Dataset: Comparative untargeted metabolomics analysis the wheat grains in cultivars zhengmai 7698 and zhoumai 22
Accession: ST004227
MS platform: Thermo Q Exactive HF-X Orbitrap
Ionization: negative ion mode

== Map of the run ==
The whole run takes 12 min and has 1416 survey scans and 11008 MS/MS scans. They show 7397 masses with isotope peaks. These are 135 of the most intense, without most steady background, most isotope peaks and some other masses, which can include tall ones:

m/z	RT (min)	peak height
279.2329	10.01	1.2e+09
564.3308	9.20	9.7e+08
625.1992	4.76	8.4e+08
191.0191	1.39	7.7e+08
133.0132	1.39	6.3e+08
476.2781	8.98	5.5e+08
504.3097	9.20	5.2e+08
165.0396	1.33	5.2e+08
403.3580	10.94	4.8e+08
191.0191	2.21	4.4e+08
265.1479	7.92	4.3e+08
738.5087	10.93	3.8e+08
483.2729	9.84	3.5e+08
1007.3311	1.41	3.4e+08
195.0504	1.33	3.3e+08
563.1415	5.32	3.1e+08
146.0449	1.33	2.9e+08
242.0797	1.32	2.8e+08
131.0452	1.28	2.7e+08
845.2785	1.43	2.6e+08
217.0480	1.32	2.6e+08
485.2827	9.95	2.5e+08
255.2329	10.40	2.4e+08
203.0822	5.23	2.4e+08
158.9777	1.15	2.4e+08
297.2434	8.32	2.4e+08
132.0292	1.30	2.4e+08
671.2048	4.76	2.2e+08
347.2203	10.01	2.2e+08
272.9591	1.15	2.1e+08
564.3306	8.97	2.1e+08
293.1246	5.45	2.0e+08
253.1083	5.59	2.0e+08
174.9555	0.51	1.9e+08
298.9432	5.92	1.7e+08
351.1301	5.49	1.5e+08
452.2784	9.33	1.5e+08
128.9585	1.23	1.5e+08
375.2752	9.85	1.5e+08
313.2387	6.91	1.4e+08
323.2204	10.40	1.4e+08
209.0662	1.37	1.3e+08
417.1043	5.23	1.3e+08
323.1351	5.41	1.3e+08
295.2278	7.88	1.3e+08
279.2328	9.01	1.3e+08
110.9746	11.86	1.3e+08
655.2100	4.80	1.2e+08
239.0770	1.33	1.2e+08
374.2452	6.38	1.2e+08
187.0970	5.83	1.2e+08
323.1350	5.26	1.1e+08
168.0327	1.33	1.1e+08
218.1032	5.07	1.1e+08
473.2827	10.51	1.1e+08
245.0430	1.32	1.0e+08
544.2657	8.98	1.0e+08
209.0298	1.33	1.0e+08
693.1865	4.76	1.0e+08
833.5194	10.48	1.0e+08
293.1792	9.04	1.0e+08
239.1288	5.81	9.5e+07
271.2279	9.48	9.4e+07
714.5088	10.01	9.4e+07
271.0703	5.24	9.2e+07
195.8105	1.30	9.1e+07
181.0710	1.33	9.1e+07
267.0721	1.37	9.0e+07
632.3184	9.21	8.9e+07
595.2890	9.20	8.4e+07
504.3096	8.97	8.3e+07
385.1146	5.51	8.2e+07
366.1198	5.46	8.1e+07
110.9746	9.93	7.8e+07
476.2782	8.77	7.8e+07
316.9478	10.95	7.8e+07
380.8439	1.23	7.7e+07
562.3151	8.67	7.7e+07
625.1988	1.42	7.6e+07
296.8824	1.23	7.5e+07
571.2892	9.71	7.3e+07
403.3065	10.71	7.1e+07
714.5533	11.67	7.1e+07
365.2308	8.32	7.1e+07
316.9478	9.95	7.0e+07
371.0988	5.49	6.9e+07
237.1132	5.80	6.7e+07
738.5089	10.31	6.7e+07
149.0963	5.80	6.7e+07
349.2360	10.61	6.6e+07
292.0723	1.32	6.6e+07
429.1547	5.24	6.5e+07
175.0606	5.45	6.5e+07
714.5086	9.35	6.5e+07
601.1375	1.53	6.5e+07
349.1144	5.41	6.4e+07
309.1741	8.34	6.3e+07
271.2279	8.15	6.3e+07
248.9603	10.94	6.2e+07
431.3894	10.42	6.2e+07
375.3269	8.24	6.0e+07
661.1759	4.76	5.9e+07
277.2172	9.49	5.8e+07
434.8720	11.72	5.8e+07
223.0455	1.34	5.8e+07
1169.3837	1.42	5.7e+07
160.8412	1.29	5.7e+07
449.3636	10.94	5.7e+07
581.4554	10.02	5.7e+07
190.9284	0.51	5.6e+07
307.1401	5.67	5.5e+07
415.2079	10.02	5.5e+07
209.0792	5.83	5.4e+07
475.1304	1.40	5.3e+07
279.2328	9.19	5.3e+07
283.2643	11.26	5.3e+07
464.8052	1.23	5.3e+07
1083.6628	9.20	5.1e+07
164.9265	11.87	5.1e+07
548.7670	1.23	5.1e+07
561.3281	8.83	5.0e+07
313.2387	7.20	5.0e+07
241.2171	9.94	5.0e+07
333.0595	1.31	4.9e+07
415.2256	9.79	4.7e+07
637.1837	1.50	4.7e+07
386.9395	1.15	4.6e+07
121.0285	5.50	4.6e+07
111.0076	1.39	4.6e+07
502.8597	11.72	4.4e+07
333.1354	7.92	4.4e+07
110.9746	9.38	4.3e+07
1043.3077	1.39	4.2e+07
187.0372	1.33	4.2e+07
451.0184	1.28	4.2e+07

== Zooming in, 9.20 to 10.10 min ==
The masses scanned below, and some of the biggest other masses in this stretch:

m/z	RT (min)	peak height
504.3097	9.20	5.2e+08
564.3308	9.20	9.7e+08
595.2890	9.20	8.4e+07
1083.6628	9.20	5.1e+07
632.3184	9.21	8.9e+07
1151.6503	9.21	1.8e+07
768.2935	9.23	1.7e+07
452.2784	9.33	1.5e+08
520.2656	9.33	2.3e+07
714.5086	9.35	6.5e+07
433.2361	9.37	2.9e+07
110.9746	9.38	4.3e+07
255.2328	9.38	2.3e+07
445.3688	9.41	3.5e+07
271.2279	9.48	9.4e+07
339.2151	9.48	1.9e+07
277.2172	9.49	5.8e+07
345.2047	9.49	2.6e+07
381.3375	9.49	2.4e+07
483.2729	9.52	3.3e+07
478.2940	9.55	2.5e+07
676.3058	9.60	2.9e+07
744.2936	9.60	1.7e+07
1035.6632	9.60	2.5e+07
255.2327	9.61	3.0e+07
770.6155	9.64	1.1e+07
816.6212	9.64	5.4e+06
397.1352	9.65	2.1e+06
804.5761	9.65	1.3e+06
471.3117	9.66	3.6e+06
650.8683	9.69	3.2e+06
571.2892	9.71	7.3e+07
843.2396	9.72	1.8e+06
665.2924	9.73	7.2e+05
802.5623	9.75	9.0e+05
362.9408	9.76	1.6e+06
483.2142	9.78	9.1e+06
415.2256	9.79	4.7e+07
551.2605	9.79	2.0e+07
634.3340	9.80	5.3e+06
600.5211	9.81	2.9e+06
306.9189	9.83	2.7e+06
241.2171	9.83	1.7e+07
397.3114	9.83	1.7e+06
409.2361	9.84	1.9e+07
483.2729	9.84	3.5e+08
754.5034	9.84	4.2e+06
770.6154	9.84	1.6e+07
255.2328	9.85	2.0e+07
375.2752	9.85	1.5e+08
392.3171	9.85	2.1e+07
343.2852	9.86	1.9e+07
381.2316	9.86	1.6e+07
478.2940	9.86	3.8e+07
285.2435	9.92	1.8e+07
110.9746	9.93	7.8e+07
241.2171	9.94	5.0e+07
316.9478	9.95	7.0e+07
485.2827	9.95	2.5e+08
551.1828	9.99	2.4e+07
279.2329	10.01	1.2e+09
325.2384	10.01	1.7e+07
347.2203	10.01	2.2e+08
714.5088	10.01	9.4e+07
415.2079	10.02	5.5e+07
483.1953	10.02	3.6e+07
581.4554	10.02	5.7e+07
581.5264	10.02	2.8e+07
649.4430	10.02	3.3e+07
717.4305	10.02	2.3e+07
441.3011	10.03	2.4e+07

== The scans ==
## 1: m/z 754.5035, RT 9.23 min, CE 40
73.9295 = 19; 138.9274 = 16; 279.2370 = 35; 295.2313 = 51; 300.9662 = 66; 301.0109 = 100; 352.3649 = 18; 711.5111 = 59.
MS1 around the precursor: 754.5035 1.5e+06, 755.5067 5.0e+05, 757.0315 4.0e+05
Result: Ion formula probably C41H73NO9P-. A better scan would help confirm this. Some main peaks are unassigned, so the spectrum may be mixed.

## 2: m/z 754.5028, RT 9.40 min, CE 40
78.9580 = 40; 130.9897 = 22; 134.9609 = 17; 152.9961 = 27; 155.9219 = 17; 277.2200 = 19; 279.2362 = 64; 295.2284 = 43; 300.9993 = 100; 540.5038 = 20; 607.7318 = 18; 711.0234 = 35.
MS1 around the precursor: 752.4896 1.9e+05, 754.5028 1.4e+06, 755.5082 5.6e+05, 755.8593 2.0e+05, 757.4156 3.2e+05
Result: Ion formula probably C41H73NO9P-. A better scan would help confirm this.

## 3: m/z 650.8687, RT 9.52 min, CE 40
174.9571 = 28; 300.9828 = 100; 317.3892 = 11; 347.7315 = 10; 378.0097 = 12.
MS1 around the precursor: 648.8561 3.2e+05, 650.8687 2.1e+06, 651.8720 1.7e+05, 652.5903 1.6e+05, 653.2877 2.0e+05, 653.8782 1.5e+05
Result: Reads as inorganic or metal-containing ion.

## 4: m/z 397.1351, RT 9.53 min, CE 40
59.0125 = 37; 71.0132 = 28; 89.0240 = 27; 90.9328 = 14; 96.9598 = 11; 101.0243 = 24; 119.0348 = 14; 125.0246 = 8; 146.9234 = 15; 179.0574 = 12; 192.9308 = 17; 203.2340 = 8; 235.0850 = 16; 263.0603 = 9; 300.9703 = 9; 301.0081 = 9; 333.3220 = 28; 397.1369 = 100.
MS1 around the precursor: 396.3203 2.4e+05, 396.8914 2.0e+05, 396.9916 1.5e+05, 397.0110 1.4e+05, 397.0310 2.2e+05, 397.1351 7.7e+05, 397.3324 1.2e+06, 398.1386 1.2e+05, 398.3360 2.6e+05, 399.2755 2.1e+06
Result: Composition C15H25O12-; not identified further. A better scan would help confirm this. The spectrum may be mixed.

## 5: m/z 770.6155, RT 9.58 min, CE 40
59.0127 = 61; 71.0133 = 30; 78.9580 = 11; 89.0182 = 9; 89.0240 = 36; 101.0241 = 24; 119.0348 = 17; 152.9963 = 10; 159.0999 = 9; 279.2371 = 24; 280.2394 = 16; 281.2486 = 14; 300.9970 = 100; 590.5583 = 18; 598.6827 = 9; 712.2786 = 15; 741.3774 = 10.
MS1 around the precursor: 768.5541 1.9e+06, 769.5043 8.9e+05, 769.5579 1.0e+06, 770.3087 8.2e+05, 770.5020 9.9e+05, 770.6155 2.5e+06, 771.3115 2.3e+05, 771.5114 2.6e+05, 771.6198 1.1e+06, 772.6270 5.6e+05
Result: Ion formula probably C44H84NO9-.
Annotated peaks: 59.0127 C2H3O2-; 71.0133 C3H3O2-; 89.0240 C3H5O3-; 101.0241 C4H5O3-; 119.0348 C4H7O4-

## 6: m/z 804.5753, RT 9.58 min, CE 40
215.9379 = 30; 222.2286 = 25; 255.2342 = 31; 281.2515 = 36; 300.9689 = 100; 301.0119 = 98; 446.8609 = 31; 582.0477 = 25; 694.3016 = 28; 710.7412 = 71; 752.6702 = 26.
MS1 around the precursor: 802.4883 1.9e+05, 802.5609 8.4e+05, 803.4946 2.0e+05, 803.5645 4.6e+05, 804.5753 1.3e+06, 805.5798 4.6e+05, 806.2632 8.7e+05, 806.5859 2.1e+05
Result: Ion formula probably C43H83NO10P-. Some main peaks are unassigned, so the spectrum may be mixed.

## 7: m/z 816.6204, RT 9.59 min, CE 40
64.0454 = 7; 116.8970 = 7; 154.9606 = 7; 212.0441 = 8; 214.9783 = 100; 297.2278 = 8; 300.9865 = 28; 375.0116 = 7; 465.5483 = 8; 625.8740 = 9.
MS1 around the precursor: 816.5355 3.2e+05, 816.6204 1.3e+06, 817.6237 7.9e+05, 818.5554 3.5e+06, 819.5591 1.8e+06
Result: Ion formula probably C45H86NO11-. Another ion of the same compound would help confirm this. Some main peaks are unassigned, so the spectrum may be mixed.

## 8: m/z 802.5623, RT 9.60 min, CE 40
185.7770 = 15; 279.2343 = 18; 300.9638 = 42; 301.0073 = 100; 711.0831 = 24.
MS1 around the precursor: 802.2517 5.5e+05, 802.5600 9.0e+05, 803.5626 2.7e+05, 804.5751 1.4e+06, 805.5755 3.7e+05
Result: Composition C43H81NO10P-; not identified further. A better scan would help confirm this.

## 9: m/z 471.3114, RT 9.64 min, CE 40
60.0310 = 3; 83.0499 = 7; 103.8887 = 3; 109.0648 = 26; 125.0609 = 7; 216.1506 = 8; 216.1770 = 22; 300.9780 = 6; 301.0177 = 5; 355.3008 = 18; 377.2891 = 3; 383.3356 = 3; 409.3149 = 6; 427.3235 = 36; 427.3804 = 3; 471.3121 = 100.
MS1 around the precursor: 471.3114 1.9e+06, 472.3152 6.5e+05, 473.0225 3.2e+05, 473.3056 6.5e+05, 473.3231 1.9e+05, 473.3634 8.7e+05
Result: No confident formula. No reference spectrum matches.

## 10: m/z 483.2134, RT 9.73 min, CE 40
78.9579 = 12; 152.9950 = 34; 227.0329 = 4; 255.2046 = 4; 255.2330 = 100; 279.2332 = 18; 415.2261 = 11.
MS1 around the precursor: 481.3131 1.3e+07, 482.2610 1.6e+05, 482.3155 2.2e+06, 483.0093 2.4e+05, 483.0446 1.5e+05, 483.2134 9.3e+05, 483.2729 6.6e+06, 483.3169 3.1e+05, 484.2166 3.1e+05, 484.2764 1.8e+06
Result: Ion formula probably C22H37NaO8P-. Another ion of the same compound would help confirm this. The spectrum may be mixed.

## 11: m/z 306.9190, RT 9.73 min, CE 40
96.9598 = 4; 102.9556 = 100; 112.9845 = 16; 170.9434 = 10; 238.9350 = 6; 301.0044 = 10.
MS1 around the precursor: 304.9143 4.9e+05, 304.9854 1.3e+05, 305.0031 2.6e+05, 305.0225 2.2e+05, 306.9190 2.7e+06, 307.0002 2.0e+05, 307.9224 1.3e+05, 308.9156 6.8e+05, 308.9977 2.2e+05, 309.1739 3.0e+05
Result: Reads as inorganic or metal-containing ion.

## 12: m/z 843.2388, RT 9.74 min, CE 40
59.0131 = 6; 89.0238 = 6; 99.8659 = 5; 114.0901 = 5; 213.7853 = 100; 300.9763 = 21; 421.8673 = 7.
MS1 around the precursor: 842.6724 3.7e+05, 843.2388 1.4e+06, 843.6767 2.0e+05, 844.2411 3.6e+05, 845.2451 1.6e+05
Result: No confident formula. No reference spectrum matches.

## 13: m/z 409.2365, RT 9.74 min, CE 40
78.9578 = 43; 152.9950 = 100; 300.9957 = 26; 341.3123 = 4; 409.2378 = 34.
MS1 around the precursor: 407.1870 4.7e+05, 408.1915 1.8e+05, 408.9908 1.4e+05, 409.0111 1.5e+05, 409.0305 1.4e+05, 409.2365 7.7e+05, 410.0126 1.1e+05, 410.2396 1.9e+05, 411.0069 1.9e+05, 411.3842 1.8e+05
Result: Probably LPA 16:0, C19H39O7P, as [M-H]-.
Annotated peaks: 78.9578 O3P-; 152.9950 C3H6O5P-; 409.2378 C19H38O7P- (precursor)

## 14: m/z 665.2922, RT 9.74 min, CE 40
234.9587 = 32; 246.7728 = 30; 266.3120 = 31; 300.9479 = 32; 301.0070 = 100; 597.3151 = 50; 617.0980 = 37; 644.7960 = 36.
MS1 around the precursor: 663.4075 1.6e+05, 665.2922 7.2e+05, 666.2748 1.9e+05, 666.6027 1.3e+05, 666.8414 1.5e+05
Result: Ion formula probably C28H51NaO14P-. Another ion of the same compound would help confirm this.

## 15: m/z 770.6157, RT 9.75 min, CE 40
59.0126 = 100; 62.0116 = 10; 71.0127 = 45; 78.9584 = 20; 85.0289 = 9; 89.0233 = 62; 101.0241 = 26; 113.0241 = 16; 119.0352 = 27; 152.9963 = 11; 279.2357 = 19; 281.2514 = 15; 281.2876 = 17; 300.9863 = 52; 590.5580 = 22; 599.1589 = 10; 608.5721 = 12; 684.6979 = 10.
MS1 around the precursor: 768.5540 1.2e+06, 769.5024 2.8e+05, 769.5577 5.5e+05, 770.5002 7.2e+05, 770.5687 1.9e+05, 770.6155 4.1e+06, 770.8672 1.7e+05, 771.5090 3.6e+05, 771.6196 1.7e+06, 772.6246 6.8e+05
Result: Probably HexCer 38:1;O3, C44H85NO9, as [M-H]-.
Annotated peaks: 59.0126 C2H3O2-; 71.0127 C3H3O2-; 85.0289 C4H5O2-; 89.0233 C3H5O3-; 101.0241 C4H5O3-; 113.0241 C5H5O3-; 608.5721 C42H74NO-

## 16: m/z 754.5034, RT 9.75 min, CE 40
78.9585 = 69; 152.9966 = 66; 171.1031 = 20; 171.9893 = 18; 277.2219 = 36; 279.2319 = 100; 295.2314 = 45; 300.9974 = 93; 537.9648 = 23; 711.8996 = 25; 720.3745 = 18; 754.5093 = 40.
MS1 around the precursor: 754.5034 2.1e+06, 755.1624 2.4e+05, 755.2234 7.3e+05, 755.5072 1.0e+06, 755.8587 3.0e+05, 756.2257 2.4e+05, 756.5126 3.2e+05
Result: Ion formula probably C41H73NO9P-. A better scan would help confirm this.

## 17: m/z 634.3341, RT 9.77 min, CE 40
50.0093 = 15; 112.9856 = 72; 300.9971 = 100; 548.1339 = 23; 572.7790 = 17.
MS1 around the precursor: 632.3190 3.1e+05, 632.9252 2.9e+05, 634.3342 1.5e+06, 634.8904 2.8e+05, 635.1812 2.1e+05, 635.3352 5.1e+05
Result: Formula candidates: C39H47F3NOS-, score 0.08. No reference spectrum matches.

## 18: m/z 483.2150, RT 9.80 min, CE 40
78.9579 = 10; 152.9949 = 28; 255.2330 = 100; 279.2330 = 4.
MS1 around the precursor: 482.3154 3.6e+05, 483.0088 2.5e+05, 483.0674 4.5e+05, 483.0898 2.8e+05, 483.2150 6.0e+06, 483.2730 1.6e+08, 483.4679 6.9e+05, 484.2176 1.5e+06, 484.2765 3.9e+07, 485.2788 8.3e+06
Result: Ion formula probably C22H37NaO8P-. Another ion of the same compound would help confirm this. The spectrum may be mixed.

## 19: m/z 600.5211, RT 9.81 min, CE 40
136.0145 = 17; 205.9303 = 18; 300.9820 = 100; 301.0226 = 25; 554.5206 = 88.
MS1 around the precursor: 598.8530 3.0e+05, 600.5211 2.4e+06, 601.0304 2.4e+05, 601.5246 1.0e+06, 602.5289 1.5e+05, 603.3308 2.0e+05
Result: Ion formula probably C35H70NO6-. Some main peaks are unassigned, so the spectrum may be mixed.

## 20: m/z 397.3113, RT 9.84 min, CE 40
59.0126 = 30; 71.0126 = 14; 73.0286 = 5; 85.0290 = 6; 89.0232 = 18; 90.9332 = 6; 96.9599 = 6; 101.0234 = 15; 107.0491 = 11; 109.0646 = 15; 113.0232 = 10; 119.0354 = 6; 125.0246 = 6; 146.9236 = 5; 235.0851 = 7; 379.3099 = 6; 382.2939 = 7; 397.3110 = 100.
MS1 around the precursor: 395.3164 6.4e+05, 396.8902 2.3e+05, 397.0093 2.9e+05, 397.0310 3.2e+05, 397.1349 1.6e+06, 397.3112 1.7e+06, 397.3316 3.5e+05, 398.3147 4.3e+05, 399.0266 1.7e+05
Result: No confident formula. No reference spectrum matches. The spectrum may be mixed.

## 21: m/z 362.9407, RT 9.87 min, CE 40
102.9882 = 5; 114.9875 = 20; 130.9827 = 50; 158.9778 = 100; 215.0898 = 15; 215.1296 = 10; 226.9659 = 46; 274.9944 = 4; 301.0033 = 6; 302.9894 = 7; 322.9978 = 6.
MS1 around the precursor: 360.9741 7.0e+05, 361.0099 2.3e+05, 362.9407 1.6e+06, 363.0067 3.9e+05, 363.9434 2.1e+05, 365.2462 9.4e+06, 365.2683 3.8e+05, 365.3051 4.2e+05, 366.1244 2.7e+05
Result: Reads as inorganic or metal-containing ion.

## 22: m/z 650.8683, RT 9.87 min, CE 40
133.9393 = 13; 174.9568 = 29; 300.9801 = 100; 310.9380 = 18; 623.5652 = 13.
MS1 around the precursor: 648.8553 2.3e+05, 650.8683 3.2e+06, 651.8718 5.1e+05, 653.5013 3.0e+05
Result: Reads as inorganic or metal-containing ion.

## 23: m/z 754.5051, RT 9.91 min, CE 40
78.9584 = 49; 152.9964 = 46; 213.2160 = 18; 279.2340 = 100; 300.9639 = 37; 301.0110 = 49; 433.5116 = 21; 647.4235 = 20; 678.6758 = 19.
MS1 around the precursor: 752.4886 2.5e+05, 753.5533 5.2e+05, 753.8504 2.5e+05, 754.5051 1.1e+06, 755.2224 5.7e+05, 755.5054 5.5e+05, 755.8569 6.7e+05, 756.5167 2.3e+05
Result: Ion formula probably C41H73NO9P-. A better scan would help confirm this.

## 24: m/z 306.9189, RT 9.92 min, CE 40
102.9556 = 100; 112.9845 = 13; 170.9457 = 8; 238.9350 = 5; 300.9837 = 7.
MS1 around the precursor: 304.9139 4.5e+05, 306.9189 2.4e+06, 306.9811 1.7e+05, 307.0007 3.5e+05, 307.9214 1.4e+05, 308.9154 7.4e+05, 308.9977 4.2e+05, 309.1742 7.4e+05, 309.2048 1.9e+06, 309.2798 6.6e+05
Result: Reads as inorganic or metal-containing ion.

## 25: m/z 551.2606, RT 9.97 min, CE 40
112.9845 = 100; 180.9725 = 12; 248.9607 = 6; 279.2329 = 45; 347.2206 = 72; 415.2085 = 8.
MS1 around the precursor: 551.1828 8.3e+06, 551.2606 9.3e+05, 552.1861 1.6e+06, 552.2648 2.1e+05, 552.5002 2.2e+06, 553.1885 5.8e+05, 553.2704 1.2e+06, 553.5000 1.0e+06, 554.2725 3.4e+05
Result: Tentatively the lipid LPG 16:0 (C22H45O9P, [M-H+HCOONa]-). Another ion of the same compound would help confirm this. The spectrum may be mixed.
Annotated peaks: 112.9845 C2H2NaO4-; 347.2206 C21H31O4-

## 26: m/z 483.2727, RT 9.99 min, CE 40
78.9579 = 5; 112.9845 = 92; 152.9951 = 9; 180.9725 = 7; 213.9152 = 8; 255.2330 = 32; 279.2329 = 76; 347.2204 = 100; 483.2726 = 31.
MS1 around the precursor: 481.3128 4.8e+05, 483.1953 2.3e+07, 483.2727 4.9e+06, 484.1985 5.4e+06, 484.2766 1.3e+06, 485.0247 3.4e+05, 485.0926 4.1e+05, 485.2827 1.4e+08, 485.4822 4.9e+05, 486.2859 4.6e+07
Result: Tentatively the lipid LPG 16:0 (C22H45O9P, [M-H]-). The spectrum may be mixed.

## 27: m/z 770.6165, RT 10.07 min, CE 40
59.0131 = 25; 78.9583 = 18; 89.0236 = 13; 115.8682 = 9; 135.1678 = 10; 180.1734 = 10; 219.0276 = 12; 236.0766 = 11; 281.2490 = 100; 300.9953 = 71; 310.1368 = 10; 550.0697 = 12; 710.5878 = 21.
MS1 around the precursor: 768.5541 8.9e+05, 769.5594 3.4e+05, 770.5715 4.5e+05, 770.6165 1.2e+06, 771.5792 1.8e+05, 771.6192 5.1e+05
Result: Ion formula probably C44H84NO9-. A better scan would help confirm this.

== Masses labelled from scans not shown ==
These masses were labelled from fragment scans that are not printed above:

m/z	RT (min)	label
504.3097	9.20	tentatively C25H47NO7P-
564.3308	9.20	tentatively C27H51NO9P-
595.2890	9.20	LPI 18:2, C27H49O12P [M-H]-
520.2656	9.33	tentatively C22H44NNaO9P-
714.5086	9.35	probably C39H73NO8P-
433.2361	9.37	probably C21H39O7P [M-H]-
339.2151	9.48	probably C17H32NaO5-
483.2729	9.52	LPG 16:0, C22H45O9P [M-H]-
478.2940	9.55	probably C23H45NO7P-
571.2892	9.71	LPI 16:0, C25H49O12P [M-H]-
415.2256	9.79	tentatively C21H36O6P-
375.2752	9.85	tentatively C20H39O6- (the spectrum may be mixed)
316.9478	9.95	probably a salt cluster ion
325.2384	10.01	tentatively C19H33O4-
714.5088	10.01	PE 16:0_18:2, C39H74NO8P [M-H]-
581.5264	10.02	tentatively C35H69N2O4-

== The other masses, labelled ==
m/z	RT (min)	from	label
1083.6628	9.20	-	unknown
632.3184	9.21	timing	probably [M-H+HCOONa]- of the molecule that gives 564.3308 (tentatively C27H52NO9P)
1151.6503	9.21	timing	probably [2M+Na-2H]- of the molecule that gives 564.3308 (tentatively C27H52NO9P)
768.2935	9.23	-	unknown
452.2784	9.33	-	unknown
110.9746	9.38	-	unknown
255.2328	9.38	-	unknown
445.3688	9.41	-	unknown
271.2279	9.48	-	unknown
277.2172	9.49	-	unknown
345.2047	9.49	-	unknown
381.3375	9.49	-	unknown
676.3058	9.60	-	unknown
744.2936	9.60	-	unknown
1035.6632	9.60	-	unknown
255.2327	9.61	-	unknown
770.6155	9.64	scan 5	tentatively C44H84NO9-
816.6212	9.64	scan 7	tentatively C45H86NO11- (the spectrum may be mixed)
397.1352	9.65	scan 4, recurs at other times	probably C15H25O12- (the spectrum may be mixed) (perhaps background, or a peak's tail)
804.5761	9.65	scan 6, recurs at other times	tentatively C43H83NO10P- (the spectrum may be mixed) (perhaps background, or a peak's tail)
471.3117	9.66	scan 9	unknown
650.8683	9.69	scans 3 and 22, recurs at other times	probably an inorganic or metal-containing ion (perhaps background, or a peak's tail)
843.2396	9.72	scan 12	unknown
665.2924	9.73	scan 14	tentatively C28H51NaO14P-
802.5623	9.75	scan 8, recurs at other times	probably C43H81NO10P- (perhaps background, or a peak's tail)
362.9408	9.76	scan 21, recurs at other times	probably an inorganic or metal-containing ion (perhaps background, or a peak's tail)
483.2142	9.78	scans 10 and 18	tentatively C22H37NaO8P- (the spectrum may be mixed)
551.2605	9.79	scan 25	tentatively LPG 16:0, C22H45O9P [M-H+HCOONa]- (the spectrum may be mixed)
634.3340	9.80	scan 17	unknown
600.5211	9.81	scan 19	tentatively C35H70NO6- (the spectrum may be mixed)
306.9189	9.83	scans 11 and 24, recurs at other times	probably an inorganic or metal-containing ion (perhaps background, or a peak's tail)
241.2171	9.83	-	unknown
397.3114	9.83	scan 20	unknown
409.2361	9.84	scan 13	likely LPA 16:0, C19H39O7P [M-H]-
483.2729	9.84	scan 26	tentatively LPG 16:0, C22H45O9P [M-H]- (the spectrum may be mixed)
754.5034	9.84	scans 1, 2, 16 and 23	tentatively C41H73NO9P- (the spectrum may be mixed)
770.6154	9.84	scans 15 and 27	likely HexCer 38:1;O3, C44H85NO9 [M-H]-
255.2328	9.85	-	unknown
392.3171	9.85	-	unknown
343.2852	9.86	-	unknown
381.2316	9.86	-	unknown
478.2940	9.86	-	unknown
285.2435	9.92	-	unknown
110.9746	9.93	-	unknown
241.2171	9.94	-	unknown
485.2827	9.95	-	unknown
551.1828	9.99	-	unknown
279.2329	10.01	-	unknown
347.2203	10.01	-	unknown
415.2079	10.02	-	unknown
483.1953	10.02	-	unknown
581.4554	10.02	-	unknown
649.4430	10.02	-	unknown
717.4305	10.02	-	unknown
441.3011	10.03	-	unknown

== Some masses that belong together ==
- At 9.20 min, 3 masses probably come from one molecule, C27H52NO9P: 564.3308 [M-H]-, 632.3184 [M-H+HCOONa]- and 1151.6503 [2M+Na-2H]-.